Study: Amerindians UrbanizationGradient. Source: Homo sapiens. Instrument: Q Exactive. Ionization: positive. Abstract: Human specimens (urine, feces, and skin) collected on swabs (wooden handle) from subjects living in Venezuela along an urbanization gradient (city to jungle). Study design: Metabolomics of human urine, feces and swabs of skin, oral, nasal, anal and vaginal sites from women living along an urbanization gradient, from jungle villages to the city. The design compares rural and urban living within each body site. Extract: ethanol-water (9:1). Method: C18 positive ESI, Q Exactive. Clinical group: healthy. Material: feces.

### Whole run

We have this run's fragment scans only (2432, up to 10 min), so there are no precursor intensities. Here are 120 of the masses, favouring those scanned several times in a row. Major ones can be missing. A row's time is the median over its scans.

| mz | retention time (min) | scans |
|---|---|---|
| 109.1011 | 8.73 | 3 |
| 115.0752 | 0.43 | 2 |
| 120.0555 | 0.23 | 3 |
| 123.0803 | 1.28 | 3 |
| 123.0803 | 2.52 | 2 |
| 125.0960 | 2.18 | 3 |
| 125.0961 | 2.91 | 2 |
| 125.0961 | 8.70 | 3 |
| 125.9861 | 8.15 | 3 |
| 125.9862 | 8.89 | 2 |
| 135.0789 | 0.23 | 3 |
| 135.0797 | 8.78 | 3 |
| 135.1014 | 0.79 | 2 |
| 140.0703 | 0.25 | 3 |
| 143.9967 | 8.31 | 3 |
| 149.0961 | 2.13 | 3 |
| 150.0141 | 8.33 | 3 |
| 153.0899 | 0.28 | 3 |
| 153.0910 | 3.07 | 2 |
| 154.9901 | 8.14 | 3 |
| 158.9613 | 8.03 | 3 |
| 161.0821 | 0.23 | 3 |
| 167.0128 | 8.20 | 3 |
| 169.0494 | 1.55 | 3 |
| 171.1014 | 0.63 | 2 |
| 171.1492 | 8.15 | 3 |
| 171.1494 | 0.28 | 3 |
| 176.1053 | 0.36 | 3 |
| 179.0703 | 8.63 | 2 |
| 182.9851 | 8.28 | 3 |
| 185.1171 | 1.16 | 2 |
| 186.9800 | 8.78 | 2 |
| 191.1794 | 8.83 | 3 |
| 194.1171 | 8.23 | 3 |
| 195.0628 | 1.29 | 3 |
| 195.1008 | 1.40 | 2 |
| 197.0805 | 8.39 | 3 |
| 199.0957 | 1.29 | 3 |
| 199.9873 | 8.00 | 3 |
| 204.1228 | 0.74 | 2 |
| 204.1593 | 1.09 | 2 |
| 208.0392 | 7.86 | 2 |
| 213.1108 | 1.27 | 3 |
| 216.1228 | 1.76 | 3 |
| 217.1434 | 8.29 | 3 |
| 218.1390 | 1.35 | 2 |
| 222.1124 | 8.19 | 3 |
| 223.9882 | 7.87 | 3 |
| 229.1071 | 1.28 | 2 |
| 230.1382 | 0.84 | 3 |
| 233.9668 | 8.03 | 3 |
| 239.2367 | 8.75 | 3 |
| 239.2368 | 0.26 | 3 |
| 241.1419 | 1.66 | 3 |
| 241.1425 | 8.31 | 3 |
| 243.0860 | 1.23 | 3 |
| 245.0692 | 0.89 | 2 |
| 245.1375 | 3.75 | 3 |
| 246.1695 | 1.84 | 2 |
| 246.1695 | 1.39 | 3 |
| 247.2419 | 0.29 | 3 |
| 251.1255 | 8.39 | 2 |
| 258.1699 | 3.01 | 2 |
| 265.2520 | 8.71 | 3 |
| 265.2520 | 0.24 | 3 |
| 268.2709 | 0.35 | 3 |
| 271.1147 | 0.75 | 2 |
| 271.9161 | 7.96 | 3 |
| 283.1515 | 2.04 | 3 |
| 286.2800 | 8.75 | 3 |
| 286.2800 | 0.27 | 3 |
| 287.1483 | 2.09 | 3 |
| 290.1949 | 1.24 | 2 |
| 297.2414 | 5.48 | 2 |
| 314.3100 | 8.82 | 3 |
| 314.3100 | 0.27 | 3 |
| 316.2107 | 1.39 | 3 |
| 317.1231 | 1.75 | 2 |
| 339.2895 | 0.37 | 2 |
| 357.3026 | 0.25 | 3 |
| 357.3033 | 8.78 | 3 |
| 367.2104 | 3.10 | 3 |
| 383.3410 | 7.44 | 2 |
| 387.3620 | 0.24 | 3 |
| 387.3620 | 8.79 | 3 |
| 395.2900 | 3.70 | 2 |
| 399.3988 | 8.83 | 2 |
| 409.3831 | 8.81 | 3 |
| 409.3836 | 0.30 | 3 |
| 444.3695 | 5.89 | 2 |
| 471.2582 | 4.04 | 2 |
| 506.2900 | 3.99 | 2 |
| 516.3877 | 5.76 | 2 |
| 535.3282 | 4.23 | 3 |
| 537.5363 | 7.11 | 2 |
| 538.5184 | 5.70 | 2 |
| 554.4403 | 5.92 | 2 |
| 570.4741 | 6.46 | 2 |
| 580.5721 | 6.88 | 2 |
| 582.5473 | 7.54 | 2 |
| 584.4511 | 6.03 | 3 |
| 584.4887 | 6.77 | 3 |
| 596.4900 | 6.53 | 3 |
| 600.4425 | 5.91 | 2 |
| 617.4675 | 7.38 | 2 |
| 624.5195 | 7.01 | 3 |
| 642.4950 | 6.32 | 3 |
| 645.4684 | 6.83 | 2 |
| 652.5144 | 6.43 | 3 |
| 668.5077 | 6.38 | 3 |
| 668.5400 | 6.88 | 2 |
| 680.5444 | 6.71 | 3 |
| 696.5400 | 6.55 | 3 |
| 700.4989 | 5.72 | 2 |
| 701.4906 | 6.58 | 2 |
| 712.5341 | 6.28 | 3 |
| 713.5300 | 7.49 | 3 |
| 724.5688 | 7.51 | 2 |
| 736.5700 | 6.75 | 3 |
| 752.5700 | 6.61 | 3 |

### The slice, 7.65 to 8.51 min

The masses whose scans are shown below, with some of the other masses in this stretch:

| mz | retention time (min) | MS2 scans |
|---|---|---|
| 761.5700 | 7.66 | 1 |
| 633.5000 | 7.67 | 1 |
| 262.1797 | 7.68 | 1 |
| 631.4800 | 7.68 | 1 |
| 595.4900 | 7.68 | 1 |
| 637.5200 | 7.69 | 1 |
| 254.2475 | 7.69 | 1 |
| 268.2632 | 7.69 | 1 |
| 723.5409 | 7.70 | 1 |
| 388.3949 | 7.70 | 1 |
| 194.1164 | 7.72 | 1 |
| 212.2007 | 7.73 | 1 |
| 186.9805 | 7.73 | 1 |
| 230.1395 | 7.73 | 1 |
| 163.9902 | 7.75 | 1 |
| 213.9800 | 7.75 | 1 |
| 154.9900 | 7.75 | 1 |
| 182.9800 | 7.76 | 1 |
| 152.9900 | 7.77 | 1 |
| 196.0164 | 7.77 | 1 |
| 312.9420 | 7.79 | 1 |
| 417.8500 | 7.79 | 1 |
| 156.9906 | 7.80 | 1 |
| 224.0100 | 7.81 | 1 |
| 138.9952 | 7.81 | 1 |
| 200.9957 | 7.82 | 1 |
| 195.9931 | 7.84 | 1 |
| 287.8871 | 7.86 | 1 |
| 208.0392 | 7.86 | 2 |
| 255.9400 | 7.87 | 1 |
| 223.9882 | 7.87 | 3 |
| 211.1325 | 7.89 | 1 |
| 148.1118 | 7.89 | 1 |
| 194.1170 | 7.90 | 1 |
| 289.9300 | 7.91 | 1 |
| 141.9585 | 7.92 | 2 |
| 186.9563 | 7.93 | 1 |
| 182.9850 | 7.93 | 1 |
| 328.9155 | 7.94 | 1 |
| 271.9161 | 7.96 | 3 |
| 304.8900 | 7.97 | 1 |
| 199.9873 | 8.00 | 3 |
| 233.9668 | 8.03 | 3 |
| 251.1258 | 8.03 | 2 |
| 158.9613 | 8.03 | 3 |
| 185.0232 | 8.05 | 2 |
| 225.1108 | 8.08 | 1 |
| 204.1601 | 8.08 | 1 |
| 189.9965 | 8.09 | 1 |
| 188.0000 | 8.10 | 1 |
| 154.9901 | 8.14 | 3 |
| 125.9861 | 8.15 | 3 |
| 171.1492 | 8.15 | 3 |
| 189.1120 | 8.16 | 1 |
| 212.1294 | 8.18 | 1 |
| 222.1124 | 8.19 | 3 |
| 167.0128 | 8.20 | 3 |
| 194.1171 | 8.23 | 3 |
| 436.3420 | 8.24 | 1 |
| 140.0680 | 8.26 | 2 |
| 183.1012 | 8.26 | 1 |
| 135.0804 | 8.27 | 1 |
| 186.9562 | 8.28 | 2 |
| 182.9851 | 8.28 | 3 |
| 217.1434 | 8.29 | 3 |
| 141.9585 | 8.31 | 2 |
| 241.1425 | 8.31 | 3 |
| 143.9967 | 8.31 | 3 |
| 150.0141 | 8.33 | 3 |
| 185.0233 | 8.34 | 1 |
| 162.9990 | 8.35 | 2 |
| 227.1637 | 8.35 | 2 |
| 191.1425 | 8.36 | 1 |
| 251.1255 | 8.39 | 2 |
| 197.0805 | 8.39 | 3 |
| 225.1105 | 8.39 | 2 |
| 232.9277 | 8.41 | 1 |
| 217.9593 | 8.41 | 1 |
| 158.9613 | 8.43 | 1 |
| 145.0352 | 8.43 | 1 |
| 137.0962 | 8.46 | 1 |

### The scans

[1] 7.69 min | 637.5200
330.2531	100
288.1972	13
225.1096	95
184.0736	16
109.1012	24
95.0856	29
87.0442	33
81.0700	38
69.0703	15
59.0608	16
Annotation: Fragments with one fitting formula: 109.1012 C8H13+, 95.0856 C7H11+, 87.0442 C4H7O2+, 81.0700 C6H9+, 69.0703 C5H9+, 59.0608 C2H7N2+.

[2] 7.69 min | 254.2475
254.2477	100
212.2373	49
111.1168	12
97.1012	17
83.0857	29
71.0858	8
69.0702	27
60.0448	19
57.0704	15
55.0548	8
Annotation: Likely formula C16H31NO ([M+H]+, ion C16H32NO+).
Peaks: 55.0548 C4H7+ | 57.0704 C4H9+ | 60.0448 C2H6NO+ | 69.0702 C5H9+ | 71.0858 C5H11+ | 83.0857 C6H11+ | 97.1012 C7H13+ | 111.1168 C8H15+ | 212.2373 C14H30N+ (loss of C2H2O) | 254.2477 C16H32NO+ precursor

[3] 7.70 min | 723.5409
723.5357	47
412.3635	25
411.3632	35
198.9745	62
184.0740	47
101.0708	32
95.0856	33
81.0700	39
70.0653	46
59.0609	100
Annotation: Best ion formula, uncertain: C39H77N2NaO6P+. Another ion of the same compound would help confirm this.
Peaks: 59.0609 C2H7N2+ | 70.0653 C4H8N+ | 81.0700 C6H9+ | 95.0856 C7H11+ | 101.0708 C4H9N2O+ | 723.5357 C39H77N2NaO6P+ precursor

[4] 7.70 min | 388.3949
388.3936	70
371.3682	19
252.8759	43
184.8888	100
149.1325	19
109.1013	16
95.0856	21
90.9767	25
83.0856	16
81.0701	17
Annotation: Best ion formula, uncertain: C27H50N+.

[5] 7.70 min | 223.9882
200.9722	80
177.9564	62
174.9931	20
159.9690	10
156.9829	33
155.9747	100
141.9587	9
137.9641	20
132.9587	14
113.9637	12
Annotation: Reads as inorganic or metal-containing ion.

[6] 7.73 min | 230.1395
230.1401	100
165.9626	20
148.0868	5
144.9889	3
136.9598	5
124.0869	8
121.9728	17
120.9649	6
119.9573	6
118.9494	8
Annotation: Best ion formula, uncertain: C12H16N5+. This spectrum alone may not be enough to confirm it.

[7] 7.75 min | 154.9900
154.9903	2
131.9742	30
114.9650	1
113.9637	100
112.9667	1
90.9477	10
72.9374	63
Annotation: Reads as inorganic or metal-containing ion.

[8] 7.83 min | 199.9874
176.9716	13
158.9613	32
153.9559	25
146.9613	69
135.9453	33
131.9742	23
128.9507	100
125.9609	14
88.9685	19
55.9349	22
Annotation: Reads as inorganic or metal-containing ion.

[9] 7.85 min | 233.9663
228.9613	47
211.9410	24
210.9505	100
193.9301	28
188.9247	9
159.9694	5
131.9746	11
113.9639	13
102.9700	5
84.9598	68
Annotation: Reads as inorganic or metal-containing ion.

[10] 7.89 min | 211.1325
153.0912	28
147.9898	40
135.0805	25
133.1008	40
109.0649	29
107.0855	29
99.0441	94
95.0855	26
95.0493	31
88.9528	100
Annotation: Likely formula C12H18O3 ([M+H]+, ion C12H19O3+).
Possible structures for C12H18O3 [M+H]+ (probability): Jasmonic acid, CCC=CCC1C(=O)CCC1CC(=O)O 0.05 | 1-cyclohexylhexane-1,2,5-trione, CC(=O)CCC(=O)C(=O)C1CCCCC1 0.04 | not listed 0.91
Peaks: 95.0493 C6H7O+ | 95.0855 C7H11+ | 99.0441 C5H7O2+ | 107.0855 C8H11+ | 109.0649 C7H9O+ | 153.0912 C9H13O2+ (loss of C3H6O)

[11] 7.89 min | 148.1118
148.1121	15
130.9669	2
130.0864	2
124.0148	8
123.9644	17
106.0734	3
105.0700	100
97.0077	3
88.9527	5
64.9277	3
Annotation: Composition C10H14N+; not identified further.
Peaks: 105.0700 C8H9+ (loss of C2H5N) | 148.1121 C10H14N+ precursor

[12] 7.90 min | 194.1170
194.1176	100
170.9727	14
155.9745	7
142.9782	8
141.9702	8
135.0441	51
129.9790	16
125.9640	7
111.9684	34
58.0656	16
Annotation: Composition C11H16NO2+; not identified further. This scan alone may not settle the call.

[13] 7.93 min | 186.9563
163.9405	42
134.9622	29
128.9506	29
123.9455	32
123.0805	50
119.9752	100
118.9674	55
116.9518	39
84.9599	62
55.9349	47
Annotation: Reads as inorganic or metal-containing ion.

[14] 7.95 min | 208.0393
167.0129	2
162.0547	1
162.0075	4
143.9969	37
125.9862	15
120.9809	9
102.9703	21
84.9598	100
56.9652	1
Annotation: Likely calcium adduct ion: CaC7H10N3O2+.

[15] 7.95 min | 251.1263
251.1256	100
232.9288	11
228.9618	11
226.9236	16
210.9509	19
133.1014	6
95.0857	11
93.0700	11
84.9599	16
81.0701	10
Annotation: Fragments with one fitting formula: 95.0857 C7H11+, 93.0700 C7H9+, 81.0701 C6H9+.

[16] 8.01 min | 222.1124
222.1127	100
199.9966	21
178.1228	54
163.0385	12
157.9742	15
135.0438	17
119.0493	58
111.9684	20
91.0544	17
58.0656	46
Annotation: Composition C12H16NO3+; not identified further.
Possible structures for C12H16NO3 [M]+ (probability): C[N+](C)(C)CC(=O)c1ccc(C(=O)O)cc1 (in silico) 0.10 | C[N+](C)(C)C(C(=O)O)C(=O)c1ccccc1 (in silico) 0.10 | not listed 0.80
Peaks: 58.0656 C3H8N+ | 91.0544 C7H7+ | 119.0493 C8H7O+ | 135.0438 C8H7O2+ (loss of C4H9NO) | 163.0385 C9H7O3+ (loss of C3H9N) | 178.1228 C11H16NO+ (loss of CO2) | 222.1127 C12H16NO3+ precursor

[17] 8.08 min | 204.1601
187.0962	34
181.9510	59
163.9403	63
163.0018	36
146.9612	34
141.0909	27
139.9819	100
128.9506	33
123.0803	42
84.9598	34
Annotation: Best ion formula, uncertain: C10H22NO3+. Some main peaks are unassigned, so the spectrum may be mixed.

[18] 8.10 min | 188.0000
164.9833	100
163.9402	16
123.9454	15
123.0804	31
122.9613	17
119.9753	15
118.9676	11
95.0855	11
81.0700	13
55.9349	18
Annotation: Reads as inorganic or metal-containing ion.

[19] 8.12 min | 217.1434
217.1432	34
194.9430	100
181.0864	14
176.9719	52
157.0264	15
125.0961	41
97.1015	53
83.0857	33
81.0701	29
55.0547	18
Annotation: Likely formula C11H20O4 ([M+H]+, ion C11H21O4+).
Possible structures for C11H20O4 [M+H]+ (probability): Dimethyl azelate, COC(=O)CCCCCCCC(=O)OC 0.17 | azelaic acid monoethyl ester, CCOC(=O)CCCCCCCC(=O)O 0.17 | not listed 0.66
Peaks: 55.0547 C4H7+ | 81.0701 C6H9+ | 83.0857 C6H11+ | 97.1015 C7H13+ | 217.1432 C11H21O4+ precursor

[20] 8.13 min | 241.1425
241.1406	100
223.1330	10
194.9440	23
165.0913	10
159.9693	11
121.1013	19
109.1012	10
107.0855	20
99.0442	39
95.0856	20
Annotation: Neutral losses: H2O to 223.1330, C5H8O4 to 109.1012, C6H10O4 to 95.0856. Fragments with one fitting formula: 109.1012 C8H13+, 107.0855 C8H11+, 95.0856 C7H11+.

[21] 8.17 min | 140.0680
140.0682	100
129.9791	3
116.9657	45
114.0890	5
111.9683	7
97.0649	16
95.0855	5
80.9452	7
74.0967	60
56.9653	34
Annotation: Best ion formula, uncertain: C5H11NNaO2+. This spectrum alone may not be enough to confirm it. Some main peaks are unassigned, so the spectrum may be mixed.

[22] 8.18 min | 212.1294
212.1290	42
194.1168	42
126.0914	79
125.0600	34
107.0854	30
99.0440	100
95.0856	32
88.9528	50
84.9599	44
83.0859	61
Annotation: Composition C11H18NO3+; not identified further.
Peaks: 83.0859 C6H11+ | 95.0856 C7H11+ | 99.0440 C5H7O2+ | 107.0854 C8H11+ | 125.0600 C7H9O2+ (loss of C4H9NO) | 194.1168 C11H16NO2+ (loss of H2O) | 212.1290 C11H18NO3+ precursor

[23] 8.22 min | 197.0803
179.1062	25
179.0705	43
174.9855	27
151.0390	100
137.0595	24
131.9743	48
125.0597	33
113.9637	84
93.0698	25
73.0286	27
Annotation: Best ion formula, uncertain: C10H13O4+.
Peaks: 73.0286 C3H5O2+ | 93.0698 C7H9+ | 125.0597 C7H9O2+ (loss of C3H4O2) | 137.0595 C8H9O2+ (loss of C2H4O2) | 151.0390 C8H7O3+ (loss of C2H6O) | 179.0705 C10H11O3+ (loss of H2O)

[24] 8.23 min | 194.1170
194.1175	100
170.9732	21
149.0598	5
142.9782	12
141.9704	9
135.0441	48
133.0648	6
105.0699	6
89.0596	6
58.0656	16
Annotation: Composition C11H16NO2+; not identified further.
Peaks: 58.0656 C3H8N+ | 105.0699 C8H9+ (loss of C3H7NO2) | 133.0648 C9H9O+ (loss of C2H7NO) | 135.0441 C8H7O2+ (loss of C3H9N) | 149.0598 C9H9O2+ (loss of C2H7N) | 194.1175 C11H16NO2+ precursor

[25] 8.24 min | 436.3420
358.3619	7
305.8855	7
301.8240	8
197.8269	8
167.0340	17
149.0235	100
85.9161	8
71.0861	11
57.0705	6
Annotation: Likely formula C26H42O4 ([M+NH4]+, ion C26H46NO4+). Class: Benzene and substituted derivatives.
Possible structures for C26H42O4 [M+NH4]+ (probability): Dinonyl phthalate, CCCCCCCCCOC(=O)c1ccccc1C(=O)OCCCCCCCCC 0.11 | Octyl decyl phthalate, CCCCCCCCCCOC(=O)c1ccccc1C(=O)OCCCCCCCC 0.05 | 1-O-heptyl 2-O-undecyl benzene-1,2-dicarboxylate, CCCCCCCCCCCOC(=O)c1ccccc1C(=O)OCCCCCCC 0.04 | bis(2-ethylheptyl) benzene-1,2-dicarboxylate, CCCCCC(CC)COC(=O)c1ccccc1C(=O)OCC(CC)CCCCC 0.03 | not listed 0.77
Peaks: 57.0705 C4H9+ | 71.0861 C5H11+ | 149.0235 C8H5O3+ | 167.0340 C8H7O4+

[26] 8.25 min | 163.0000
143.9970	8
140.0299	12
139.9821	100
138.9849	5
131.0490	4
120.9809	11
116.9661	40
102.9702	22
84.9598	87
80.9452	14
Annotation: Reads as inorganic or metal-containing ion.

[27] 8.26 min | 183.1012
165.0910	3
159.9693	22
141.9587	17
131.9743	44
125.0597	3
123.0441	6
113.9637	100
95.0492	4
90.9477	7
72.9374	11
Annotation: Reads as inorganic or metal-containing ion.

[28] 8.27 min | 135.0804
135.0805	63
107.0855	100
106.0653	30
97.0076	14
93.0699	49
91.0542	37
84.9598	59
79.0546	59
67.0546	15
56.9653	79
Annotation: Composition C9H11O+; not identified further.
Peaks: 67.0546 C5H7+ (loss of C4H4O) | 79.0546 C6H7+ (loss of C3H4O) | 91.0542 C7H7+ (loss of C2H4O) | 93.0699 C7H9+ (loss of C2H2O) | 107.0855 C8H11+ (loss of CO)

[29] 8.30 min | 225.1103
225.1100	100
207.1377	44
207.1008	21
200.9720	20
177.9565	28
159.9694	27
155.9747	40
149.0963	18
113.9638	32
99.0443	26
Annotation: Best ion formula, uncertain: C10H18NaO4+. This spectrum alone may not be enough to confirm it.

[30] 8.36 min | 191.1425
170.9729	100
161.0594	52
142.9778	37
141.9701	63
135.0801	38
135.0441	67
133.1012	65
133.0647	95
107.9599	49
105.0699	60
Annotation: Composition C13H19O+; not identified further.
Peaks: 105.0699 C8H9+ (loss of C5H10O) | 133.0647 C9H9O+ (loss of C4H10)

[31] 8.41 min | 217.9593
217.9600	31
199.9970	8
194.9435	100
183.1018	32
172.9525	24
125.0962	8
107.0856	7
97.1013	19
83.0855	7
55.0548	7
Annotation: Reads as inorganic or metal-containing ion.

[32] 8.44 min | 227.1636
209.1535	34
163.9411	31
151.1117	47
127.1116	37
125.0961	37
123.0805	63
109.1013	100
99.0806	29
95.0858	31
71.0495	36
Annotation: Likely formula C13H22O3 ([M+H]+, ion C13H23O3+).
Peaks: 71.0495 C4H7O+ | 95.0858 C7H11+ | 99.0806 C6H11O+ | 109.1013 C8H13+ | 127.1116 C8H15O+ | 151.1117 C10H15O+ (loss of C3H8O2) | 209.1535 C13H21O2+ (loss of H2O)

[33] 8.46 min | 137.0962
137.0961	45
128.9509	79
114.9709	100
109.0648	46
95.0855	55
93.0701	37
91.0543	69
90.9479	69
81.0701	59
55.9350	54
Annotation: Composition C9H13O+; not identified further.

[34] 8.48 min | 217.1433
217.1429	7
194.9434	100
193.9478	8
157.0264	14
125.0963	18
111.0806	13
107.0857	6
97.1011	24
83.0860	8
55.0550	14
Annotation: Likely formula C11H20O4 ([M+H]+, ion C11H21O4+).

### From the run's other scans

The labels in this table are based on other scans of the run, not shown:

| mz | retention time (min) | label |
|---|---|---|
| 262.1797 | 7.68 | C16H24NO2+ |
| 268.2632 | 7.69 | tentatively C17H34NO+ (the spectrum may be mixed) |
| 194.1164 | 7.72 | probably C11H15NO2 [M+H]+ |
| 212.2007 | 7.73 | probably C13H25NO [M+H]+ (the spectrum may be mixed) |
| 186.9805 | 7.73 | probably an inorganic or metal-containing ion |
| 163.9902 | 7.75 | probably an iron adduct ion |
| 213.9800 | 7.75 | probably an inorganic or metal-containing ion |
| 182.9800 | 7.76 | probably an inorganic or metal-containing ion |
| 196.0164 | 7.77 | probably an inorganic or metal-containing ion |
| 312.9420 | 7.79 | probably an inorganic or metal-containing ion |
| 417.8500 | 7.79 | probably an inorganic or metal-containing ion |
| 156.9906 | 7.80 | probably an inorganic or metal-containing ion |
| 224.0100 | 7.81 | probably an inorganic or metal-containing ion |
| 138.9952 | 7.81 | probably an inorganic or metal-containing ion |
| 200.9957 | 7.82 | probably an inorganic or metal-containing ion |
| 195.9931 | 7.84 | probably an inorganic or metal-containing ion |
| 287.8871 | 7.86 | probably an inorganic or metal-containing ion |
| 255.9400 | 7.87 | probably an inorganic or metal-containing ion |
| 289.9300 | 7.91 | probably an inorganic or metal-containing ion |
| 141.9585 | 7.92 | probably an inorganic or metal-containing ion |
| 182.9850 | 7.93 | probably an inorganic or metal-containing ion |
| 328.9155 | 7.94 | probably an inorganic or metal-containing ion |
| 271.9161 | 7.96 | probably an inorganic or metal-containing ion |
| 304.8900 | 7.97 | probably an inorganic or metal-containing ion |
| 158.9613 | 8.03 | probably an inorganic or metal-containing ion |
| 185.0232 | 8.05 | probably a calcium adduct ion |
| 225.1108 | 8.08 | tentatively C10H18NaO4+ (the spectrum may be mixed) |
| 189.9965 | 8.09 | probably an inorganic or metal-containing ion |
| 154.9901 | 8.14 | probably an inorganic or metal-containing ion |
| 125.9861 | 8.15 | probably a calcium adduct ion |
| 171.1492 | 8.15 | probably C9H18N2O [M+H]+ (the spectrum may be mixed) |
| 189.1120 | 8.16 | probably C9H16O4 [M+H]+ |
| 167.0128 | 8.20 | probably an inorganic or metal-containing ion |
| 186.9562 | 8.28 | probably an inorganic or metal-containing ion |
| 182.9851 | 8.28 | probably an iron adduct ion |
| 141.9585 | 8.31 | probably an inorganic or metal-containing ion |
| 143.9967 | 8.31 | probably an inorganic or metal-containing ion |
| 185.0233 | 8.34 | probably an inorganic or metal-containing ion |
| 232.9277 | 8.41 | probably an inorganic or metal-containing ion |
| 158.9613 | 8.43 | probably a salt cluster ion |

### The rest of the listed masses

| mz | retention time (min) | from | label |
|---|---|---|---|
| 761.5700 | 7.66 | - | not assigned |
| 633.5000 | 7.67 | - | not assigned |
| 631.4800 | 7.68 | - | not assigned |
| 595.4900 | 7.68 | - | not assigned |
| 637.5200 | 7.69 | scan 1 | not assigned |
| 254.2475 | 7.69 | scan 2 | probably C16H31NO [M+H]+ |
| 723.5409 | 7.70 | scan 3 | tentatively C39H77N2NaO6P+ |
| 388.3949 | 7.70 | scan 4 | tentatively C27H50N+ |
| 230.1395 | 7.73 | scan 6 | tentatively C12H16N5+ |
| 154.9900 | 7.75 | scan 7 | probably an inorganic or metal-containing ion |
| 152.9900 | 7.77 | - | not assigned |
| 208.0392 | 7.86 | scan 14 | probably a calcium adduct ion |
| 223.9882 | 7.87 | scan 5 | probably an inorganic or metal-containing ion |
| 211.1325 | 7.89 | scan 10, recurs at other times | probably C12H18O3 [M+H]+ (perhaps background, or a peak's tail) |
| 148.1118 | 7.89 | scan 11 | C10H14N+ |
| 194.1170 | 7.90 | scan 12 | probably C11H16NO2+ |
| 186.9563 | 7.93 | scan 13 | probably an inorganic or metal-containing ion |
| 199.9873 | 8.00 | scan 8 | probably an inorganic or metal-containing ion |
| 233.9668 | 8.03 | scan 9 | probably an inorganic or metal-containing ion |
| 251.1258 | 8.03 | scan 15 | not assigned |
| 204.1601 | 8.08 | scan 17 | tentatively C10H22NO3+ (the spectrum may be mixed) |
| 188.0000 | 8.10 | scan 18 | probably an inorganic or metal-containing ion |
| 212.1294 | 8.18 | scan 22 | C11H18NO3+ |
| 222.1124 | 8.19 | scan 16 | C12H16NO3+ |
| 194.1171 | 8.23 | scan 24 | C11H16NO2+ |
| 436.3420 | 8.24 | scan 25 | probably C26H42O4 [M+NH4]+ |
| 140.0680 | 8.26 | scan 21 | tentatively C5H11NNaO2+ (the spectrum may be mixed) |
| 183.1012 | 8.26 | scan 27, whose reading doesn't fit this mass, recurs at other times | not assigned (perhaps background, or a peak's tail) |
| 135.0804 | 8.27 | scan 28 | C9H11O+ |
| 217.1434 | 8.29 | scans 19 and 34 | probably C11H20O4 [M+H]+ |
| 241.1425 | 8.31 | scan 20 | not assigned |
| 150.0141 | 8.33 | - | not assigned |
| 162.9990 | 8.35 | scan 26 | probably an inorganic or metal-containing ion |
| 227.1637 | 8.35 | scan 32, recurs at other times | probably C13H22O3 [M+H]+ (perhaps background, or a peak's tail) |
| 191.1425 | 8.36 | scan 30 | C13H19O+ |
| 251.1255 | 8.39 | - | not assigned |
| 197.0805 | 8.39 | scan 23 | tentatively C10H13O4+ |
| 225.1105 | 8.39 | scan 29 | tentatively C10H18NaO4+ |
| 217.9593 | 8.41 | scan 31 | probably an inorganic or metal-containing ion |
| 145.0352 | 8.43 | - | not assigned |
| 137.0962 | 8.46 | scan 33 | probably C9H13O+ |